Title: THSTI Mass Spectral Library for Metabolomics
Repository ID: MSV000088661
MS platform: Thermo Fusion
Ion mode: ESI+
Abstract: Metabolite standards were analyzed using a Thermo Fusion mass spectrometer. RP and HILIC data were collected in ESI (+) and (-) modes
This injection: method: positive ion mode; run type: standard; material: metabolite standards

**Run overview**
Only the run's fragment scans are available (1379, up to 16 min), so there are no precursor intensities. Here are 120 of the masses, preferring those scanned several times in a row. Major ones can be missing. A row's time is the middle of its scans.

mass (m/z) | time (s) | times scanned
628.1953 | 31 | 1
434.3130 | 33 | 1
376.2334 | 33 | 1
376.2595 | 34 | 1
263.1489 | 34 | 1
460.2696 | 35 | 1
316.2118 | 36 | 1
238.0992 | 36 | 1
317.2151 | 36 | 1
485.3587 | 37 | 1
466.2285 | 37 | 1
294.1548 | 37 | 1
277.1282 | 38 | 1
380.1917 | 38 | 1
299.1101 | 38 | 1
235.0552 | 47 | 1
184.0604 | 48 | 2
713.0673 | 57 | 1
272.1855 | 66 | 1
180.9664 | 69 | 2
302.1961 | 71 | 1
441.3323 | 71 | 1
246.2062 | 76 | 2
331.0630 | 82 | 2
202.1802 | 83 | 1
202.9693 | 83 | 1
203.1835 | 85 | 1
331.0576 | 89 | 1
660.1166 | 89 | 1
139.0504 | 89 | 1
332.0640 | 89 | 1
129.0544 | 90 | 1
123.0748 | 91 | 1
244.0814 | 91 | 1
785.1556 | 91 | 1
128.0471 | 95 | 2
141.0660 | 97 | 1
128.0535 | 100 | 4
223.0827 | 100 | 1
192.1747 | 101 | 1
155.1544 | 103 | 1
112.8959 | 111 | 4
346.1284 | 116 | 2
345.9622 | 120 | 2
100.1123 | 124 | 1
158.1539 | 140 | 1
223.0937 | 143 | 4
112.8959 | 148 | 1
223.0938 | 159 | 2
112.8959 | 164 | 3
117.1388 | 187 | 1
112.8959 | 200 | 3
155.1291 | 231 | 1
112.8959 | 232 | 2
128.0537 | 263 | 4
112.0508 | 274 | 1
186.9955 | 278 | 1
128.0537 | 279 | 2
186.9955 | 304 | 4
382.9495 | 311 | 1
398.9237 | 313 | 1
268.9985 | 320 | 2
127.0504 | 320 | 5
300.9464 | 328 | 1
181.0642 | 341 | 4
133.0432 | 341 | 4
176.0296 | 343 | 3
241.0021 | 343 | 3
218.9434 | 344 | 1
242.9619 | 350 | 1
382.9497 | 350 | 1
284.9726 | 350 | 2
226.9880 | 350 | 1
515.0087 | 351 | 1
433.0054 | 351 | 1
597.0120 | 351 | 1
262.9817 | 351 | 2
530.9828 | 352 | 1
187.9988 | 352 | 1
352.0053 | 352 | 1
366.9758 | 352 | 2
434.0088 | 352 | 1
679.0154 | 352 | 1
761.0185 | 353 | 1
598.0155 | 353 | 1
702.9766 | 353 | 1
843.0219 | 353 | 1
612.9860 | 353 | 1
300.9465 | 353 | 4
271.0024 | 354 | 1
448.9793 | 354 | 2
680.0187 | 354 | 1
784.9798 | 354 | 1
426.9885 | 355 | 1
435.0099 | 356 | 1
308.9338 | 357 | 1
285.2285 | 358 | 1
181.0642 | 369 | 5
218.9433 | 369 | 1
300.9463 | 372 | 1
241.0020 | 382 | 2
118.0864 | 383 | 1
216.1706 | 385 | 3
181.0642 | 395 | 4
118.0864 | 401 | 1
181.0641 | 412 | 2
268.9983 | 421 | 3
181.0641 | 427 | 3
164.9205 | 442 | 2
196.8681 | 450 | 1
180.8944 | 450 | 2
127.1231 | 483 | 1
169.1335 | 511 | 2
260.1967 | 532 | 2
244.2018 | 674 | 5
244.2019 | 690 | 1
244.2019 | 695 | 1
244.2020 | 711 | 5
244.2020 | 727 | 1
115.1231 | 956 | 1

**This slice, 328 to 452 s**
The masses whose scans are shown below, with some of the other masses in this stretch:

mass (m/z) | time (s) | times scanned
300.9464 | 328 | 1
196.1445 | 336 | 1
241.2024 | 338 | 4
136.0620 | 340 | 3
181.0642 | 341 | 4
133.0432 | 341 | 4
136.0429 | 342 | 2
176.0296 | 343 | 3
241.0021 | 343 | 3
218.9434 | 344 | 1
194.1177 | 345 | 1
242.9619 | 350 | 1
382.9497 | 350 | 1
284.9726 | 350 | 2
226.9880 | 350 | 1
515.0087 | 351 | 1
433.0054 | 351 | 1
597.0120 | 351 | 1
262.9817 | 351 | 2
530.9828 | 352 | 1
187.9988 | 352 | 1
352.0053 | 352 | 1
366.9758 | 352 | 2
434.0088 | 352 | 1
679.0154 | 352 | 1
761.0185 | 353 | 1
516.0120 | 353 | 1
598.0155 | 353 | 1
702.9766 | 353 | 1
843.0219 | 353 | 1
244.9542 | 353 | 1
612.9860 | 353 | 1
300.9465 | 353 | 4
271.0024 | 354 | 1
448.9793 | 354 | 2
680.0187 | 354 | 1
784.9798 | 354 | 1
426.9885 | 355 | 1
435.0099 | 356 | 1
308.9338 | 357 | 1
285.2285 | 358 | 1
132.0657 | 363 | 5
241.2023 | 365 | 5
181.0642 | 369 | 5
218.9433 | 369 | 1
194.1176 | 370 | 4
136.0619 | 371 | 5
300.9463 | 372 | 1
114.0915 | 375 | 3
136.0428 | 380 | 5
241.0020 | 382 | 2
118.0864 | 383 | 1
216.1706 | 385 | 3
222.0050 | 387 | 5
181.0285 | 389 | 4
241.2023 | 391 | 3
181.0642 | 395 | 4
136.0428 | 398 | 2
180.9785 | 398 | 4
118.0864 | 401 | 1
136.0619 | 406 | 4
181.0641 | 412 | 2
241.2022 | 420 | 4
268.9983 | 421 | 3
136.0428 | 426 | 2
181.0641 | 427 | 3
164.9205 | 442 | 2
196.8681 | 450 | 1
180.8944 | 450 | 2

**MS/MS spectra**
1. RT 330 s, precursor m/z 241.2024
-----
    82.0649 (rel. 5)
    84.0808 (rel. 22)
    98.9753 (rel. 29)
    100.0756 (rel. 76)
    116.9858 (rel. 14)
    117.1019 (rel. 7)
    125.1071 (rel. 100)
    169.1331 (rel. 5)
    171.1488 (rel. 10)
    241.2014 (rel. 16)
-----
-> Likely formula C12H24N4O ([M+H]+, ion C12H25N4O+). (p = 0.81).
Chance of each structure for C12H24N4O [M+H]+:
CC(=O)NCCCNCCCCNCCC#N (in silico), p=20%
other, p=80%

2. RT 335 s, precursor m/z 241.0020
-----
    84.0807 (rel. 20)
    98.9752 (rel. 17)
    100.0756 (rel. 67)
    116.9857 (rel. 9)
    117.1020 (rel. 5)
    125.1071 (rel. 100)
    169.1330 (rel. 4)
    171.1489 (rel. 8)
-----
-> No formula scored well. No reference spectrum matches.

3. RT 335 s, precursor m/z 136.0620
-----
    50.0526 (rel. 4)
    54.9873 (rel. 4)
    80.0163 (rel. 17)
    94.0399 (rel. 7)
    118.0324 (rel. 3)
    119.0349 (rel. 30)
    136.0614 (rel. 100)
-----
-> The ion is C5H6N5+. (p = 1.00) Likely class: Imidazopyrimidines.

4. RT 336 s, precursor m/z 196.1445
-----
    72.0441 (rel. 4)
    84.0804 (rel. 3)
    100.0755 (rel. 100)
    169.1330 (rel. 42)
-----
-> Likely formula C10H17N3O ([M+H]+, ion C10H18N3O+). (p = 0.96). Likely class: Carboxylic acids and derivatives.
Chance of each structure for C10H17N3O [M+H]+:
CC(=O)NCCCN1CCCC1C#N (in silico), p=22%
other, p=78%

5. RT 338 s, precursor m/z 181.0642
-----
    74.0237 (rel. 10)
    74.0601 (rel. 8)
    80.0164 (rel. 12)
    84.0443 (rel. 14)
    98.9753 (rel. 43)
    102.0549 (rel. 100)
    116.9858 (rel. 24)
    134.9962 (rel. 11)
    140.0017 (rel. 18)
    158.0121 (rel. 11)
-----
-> [M+H]+ of C5H12N2O3S, probably Methionine Sulfoximine, CS(=N)(=O)CCC(N)C(=O)O. (p = 0.76). Likely class: Carboxylic acids and derivatives.
Chance of each structure for C5H12N2O3S [M+H]+:
Methionine Sulfoximine, CS(=N)(=O)CCC(N)C(=O)O, p=76%
CN=[SH](=O)CCC(N)C(=O)O (in silico), p=3%
other, p=21%

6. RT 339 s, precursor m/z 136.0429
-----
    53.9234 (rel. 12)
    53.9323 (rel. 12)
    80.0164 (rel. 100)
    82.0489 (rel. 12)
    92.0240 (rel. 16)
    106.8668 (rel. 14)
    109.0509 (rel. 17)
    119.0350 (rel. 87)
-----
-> Likely formula C4H9NO2S ([M+H]+, ion C4H10NO2S+).

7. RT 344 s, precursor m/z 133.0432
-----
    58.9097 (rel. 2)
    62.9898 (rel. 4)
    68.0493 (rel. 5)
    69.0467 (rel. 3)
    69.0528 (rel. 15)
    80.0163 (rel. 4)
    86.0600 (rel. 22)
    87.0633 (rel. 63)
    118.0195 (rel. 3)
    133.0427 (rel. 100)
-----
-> Low-mass fragments fit 86.0600 C4H8NO+, 68.0493 C4H6N+. No formula scored well. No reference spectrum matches.

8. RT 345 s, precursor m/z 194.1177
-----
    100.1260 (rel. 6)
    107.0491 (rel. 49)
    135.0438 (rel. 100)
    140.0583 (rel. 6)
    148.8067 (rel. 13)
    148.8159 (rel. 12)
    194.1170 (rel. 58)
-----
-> The ion is C11H16NO2+. (p = 0.99)

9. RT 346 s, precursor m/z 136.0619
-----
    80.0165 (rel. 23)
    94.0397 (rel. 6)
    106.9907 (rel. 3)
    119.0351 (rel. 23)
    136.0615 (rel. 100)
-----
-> The ion is C5H6N5+. (p = 1.00) Likely class: Imidazopyrimidines.

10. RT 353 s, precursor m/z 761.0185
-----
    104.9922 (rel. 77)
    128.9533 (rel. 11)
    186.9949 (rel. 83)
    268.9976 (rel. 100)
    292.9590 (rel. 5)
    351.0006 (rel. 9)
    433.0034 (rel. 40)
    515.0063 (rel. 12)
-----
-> Reads as salt cluster ion (C18H27O18Na10+). (p = 0.85)

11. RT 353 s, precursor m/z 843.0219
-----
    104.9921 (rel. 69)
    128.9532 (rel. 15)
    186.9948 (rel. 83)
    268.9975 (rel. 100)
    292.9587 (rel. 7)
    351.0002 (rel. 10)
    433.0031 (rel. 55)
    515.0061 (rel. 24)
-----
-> Reads as salt cluster ion (C20H30O20Na11+). (p = 0.67)

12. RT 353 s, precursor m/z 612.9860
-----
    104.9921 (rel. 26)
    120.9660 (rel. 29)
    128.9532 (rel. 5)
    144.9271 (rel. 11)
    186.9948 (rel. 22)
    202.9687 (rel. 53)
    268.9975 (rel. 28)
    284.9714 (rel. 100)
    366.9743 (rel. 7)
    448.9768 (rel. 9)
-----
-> Reads as inorganic or metal-containing ion. (p = 0.80)

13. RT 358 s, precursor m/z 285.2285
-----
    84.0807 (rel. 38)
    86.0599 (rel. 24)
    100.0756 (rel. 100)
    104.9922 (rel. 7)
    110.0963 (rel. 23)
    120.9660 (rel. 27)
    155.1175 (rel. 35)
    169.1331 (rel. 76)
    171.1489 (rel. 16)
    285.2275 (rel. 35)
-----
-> Likely formula C14H28N4O2 ([M+H]+, ion C14H29N4O2+). (p = 0.77).
Chance of each structure for C14H28N4O2 [M+H]+:
CC(=O)NCCCNCC=CCNCCCNC(C)=O (in silico), p=17%
other, p=83%

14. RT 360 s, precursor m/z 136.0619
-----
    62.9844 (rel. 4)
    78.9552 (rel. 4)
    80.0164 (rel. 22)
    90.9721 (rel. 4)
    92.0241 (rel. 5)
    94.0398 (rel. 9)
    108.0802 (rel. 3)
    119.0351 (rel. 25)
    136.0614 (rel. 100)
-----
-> The ion is C5H6N5+. (p = 1.00) Likely class: Imidazopyrimidines.

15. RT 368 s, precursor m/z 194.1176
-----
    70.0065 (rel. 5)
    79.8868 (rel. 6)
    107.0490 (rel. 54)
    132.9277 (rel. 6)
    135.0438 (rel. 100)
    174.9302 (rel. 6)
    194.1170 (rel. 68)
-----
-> Assigned ions: 135.0438 C8H7O2+, 107.0490 C7H7O+. The ion is C11H16NO2+. (p = 0.99)

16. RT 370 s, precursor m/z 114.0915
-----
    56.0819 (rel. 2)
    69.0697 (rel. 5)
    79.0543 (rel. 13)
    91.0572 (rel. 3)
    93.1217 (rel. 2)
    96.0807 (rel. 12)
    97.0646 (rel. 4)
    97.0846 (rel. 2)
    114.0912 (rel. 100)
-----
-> The ion is C6H12NO+. (p = 1.00)

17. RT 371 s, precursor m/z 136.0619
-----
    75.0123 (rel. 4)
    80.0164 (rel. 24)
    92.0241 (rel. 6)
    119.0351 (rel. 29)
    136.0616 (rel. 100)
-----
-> The ion is C5H6N5+. (p = 1.00) Likely class: Imidazopyrimidines.

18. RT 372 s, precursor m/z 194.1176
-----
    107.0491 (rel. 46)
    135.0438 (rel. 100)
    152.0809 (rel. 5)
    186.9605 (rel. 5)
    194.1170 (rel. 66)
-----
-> The ion is C11H16NO2+. (p = 0.99)

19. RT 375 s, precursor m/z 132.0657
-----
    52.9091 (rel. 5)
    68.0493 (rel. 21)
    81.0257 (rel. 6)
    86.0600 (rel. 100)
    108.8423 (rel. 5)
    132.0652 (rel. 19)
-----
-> Likely formula C5H9NO3 ([M+H]+, ion C5H10NO3+). (p = 0.97). Likely class: Carboxylic acids and derivatives.
Chance of each structure for C5H9NO3 [M+H]+:
4-hydroxyproline, O=C(O)C1CC(O)CN1, p=41%
other, p=59%

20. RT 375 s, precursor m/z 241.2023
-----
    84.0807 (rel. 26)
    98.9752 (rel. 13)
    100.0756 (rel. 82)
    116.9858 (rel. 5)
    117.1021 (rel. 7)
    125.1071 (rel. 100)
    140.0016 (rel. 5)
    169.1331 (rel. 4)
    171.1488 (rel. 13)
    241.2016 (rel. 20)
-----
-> Likely formula C12H24N4O ([M+H]+, ion C12H25N4O+). (p = 0.81).
Chance of each structure for C12H24N4O [M+H]+:
CC(=O)NCCCNCCCCNCCC#N (in silico), p=20%
other, p=80%

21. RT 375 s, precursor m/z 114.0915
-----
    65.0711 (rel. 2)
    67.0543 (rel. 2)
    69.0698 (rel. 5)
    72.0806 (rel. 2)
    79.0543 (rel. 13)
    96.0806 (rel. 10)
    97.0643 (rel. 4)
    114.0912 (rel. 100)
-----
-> The ion is C6H12NO+. (p = 1.00)

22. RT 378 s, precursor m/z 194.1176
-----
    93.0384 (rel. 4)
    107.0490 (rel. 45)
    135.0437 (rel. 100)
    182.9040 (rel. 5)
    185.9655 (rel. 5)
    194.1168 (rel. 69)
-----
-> Assigned product ions: 135.0437 C8H7O2+, 107.0490 C7H7O+. The ion is C11H16NO2+. (p = 0.99)

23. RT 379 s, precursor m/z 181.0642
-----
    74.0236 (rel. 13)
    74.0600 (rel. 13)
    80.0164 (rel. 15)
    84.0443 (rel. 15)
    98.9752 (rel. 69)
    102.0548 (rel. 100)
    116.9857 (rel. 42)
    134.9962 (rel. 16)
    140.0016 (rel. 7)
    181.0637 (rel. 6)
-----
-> Peaks explained: 102.0548 C4H8NO2+, 80.0164 CH6NOS+. [M+H]+ of C5H12N2O3S, probably Methionine Sulfoximine, CS(=N)(=O)CCC(N)C(=O)O. (p = 0.76). Likely class: Carboxylic acids and derivatives.
Chance of each structure for C5H12N2O3S [M+H]+:
Methionine Sulfoximine, CS(=N)(=O)CCC(N)C(=O)O, p=76%
CN=[SH](=O)CCC(N)C(=O)O (in silico), p=3%
other, p=21%

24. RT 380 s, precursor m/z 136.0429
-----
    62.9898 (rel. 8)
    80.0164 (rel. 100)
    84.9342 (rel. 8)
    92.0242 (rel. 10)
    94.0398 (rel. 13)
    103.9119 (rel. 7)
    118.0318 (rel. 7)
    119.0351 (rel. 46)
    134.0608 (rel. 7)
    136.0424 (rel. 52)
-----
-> Likely formula C4H9NO2S ([M+H]+, ion C4H10NO2S+). (p = 0.86).
Chance of each structure for C4H9NO2S [M+H]+:
N-methylsulfinylpropanamide, CCC(=O)NS(C)=O, p=11%
other, p=89%

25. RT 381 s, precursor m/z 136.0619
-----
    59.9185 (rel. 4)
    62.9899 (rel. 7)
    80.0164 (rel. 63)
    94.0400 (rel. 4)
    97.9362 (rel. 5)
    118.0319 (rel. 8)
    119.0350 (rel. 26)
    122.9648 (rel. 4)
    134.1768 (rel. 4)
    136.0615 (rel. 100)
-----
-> Losses from the precursor: NH3 to 119.0350. The ion is C5H6N5+. A better scan would help confirm this.

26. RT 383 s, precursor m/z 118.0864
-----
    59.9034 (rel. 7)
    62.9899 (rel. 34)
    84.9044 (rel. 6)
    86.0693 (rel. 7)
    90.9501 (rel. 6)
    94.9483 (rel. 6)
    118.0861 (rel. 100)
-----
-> Ion formula probably C5H12NO2+.

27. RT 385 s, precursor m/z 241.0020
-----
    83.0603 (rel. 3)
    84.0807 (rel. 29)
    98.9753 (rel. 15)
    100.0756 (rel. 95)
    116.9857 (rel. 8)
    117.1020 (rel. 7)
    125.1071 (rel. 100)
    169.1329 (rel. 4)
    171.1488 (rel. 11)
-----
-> No formula scored well. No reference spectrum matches.

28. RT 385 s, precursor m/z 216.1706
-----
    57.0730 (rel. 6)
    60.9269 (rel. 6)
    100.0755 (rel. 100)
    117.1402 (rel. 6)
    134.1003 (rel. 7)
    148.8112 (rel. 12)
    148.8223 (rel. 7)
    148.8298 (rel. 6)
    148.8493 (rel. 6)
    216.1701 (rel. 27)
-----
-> Ion formula probably C10H22N3O2+. A better scan would help confirm this. (p = 0.79)

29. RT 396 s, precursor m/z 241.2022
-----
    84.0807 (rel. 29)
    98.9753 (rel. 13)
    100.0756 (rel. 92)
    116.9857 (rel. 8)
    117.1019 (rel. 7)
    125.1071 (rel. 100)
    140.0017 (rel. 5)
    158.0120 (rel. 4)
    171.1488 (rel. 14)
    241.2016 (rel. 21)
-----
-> Likely formula C12H24N4O ([M+H]+, ion C12H25N4O+). (p = 0.81).
Chance of each structure for C12H24N4O [M+H]+:
CC(=O)NCCCNCCCCNCCC#N (in silico), p=20%
other, p=80%

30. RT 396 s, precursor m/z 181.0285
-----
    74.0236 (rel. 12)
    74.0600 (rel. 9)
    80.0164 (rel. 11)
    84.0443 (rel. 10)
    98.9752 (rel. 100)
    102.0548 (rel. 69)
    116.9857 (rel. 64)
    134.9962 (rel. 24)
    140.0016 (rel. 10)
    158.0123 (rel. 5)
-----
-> Reads as calcium adduct ion (CaC6H9N2O2+). A better scan would help confirm this. (p = 0.88)

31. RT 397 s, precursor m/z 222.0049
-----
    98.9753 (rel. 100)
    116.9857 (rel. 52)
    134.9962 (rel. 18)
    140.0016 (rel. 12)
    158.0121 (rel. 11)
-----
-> Reads as calcium adduct ion (CaC6H9NO4Na+). (p = 0.94)

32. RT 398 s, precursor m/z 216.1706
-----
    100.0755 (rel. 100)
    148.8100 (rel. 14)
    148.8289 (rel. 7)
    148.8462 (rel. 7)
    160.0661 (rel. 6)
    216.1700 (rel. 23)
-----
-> Low-mass fragments fit 100.0755 C5H10NO+. Ranked ion formulas (unconfirmed): C10H22N3O2+ 0.12. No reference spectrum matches.

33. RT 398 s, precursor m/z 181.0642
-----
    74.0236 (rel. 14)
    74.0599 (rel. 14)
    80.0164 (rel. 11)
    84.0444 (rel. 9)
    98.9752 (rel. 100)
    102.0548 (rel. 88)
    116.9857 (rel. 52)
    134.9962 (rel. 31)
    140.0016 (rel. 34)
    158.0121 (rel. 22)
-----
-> Fragment formulas: 102.0548 C4H8NO2+, 80.0164 CH6NOS+, 74.0599 C3H8NO+, 74.0236 C2H4NO2+. The ion is C5H13N2O3S+. Some main peaks are unassigned, so the spectrum may be mixed.

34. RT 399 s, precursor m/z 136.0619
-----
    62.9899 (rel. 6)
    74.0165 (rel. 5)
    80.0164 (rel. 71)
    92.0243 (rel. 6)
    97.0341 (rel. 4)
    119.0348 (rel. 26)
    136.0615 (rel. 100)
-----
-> Losses from the precursor: NH3 to 119.0348. The ion is C5H6N5+.

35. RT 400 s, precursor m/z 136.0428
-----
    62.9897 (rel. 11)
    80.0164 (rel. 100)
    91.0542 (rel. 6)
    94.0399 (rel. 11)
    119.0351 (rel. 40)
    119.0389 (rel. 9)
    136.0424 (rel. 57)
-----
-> Likely formula C4H9NO2S ([M+H]+, ion C4H10NO2S+). (p = 0.86).
Chance of each structure for C4H9NO2S [M+H]+:
N-methylsulfinylpropanamide, CCC(=O)NS(C)=O, p=11%
other, p=89%

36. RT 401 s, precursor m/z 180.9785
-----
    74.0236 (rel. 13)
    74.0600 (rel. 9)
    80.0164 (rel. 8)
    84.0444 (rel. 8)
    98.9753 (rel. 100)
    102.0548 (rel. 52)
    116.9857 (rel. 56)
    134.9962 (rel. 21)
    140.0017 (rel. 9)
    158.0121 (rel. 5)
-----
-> Reads as calcium adduct ion (CaC4H6O4Na+). (p = 0.55)

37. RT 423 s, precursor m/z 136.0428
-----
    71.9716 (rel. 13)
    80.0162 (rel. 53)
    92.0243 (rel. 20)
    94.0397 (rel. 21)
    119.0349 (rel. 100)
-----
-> Ion formula probably C4H10NO2S+. A better scan would help confirm this.

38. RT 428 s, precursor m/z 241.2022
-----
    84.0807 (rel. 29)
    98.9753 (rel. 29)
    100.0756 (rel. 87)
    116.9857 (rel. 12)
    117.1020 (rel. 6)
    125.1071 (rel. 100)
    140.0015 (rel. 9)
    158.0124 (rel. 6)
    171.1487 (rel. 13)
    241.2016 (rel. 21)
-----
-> Fragment formulas: 171.1487 C9H19N2O+, 125.1071 C7H13N2+, 100.0756 C5H10NO+, 84.0807 C5H10N+. Likely formula C12H24N4O ([M+H]+, ion C12H25N4O+). (p = 0.81).
Chance of each structure for C12H24N4O [M+H]+:
CC(=O)NCCCNCCCCNCCC#N (in silico), p=20%
other, p=80%

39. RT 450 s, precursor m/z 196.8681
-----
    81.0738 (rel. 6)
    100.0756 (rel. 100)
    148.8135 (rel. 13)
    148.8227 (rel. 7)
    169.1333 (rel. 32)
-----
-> No formula scored well. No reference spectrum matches.

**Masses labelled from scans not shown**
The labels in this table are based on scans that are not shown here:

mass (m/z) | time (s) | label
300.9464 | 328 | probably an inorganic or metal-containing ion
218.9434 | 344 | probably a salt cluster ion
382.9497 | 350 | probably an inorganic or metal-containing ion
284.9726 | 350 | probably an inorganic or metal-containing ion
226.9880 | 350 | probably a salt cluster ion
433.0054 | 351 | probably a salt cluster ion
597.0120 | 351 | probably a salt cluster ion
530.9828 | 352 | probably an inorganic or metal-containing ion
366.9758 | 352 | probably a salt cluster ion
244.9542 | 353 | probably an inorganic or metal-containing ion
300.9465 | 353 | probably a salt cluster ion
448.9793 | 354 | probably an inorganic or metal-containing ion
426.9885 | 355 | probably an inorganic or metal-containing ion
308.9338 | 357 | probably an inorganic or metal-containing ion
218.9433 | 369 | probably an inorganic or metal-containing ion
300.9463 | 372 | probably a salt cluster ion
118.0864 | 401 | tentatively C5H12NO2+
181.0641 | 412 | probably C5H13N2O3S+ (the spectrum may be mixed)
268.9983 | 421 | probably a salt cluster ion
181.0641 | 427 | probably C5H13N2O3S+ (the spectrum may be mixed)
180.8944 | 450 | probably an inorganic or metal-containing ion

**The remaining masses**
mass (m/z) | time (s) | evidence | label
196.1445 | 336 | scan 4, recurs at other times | probably C10H17N3O [M+H]+ (perhaps background, or a peak's tail)
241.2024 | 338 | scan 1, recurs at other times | probably C12H24N4O [M+H]+ (perhaps background, or a peak's tail)
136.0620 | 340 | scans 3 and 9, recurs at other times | C5H6N5+ (perhaps background, or a peak's tail)
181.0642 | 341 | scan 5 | likely Methionine Sulfoximine, C5H12N2O3S [M+H]+
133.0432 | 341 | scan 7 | unknown
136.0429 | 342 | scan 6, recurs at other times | probably C4H9NO2S [M+H]+ (perhaps background, or a peak's tail)
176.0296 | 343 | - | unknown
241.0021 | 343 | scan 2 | unknown
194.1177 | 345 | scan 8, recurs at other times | C11H16NO2+ (perhaps background, or a peak's tail)
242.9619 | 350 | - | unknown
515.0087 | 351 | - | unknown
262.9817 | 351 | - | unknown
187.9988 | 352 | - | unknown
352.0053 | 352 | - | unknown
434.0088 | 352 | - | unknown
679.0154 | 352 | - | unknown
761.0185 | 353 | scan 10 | probably a salt cluster ion
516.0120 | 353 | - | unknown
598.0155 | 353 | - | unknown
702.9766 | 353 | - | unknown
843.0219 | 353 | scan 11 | probably a salt cluster ion
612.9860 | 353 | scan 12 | probably an inorganic or metal-containing ion
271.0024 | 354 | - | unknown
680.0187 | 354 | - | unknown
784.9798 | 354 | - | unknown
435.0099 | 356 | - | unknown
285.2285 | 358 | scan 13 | probably C14H28N4O2 [M+H]+
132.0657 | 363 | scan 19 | probably C5H9NO3 [M+H]+
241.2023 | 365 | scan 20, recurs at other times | probably C12H24N4O [M+H]+ (perhaps background, or a peak's tail)
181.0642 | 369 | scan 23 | likely Methionine Sulfoximine, C5H12N2O3S [M+H]+
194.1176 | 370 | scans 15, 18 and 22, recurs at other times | C11H16NO2+ (perhaps background, or a peak's tail)
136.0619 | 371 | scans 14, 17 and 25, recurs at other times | C5H6N5+ (perhaps background, or a peak's tail)
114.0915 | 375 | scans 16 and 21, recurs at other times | C6H12NO+ (perhaps background, or a peak's tail)
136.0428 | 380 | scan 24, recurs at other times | probably C4H9NO2S [M+H]+ (perhaps background, or a peak's tail)
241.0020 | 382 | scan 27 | unknown
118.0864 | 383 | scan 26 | tentatively C5H12NO2+
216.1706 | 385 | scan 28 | tentatively C10H22N3O2+
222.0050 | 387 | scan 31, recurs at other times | probably a calcium adduct ion (perhaps background, or a peak's tail)
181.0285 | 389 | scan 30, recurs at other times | probably a calcium adduct ion (perhaps background, or a peak's tail)
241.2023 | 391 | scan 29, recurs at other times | probably C12H24N4O [M+H]+ (perhaps background, or a peak's tail)
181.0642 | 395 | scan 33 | probably C5H13N2O3S+ (the spectrum may be mixed)
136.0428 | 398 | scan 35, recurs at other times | probably C4H9NO2S [M+H]+ (perhaps background, or a peak's tail)
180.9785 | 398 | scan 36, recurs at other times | probably a calcium adduct ion (perhaps background, or a peak's tail)
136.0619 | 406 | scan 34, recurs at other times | probably C5H6N5+ (perhaps background, or a peak's tail)
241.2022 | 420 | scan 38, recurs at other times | probably C12H24N4O [M+H]+ (perhaps background, or a peak's tail)
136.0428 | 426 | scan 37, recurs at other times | tentatively C4H10NO2S+ (perhaps background, or a peak's tail)
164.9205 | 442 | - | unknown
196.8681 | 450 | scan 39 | unknown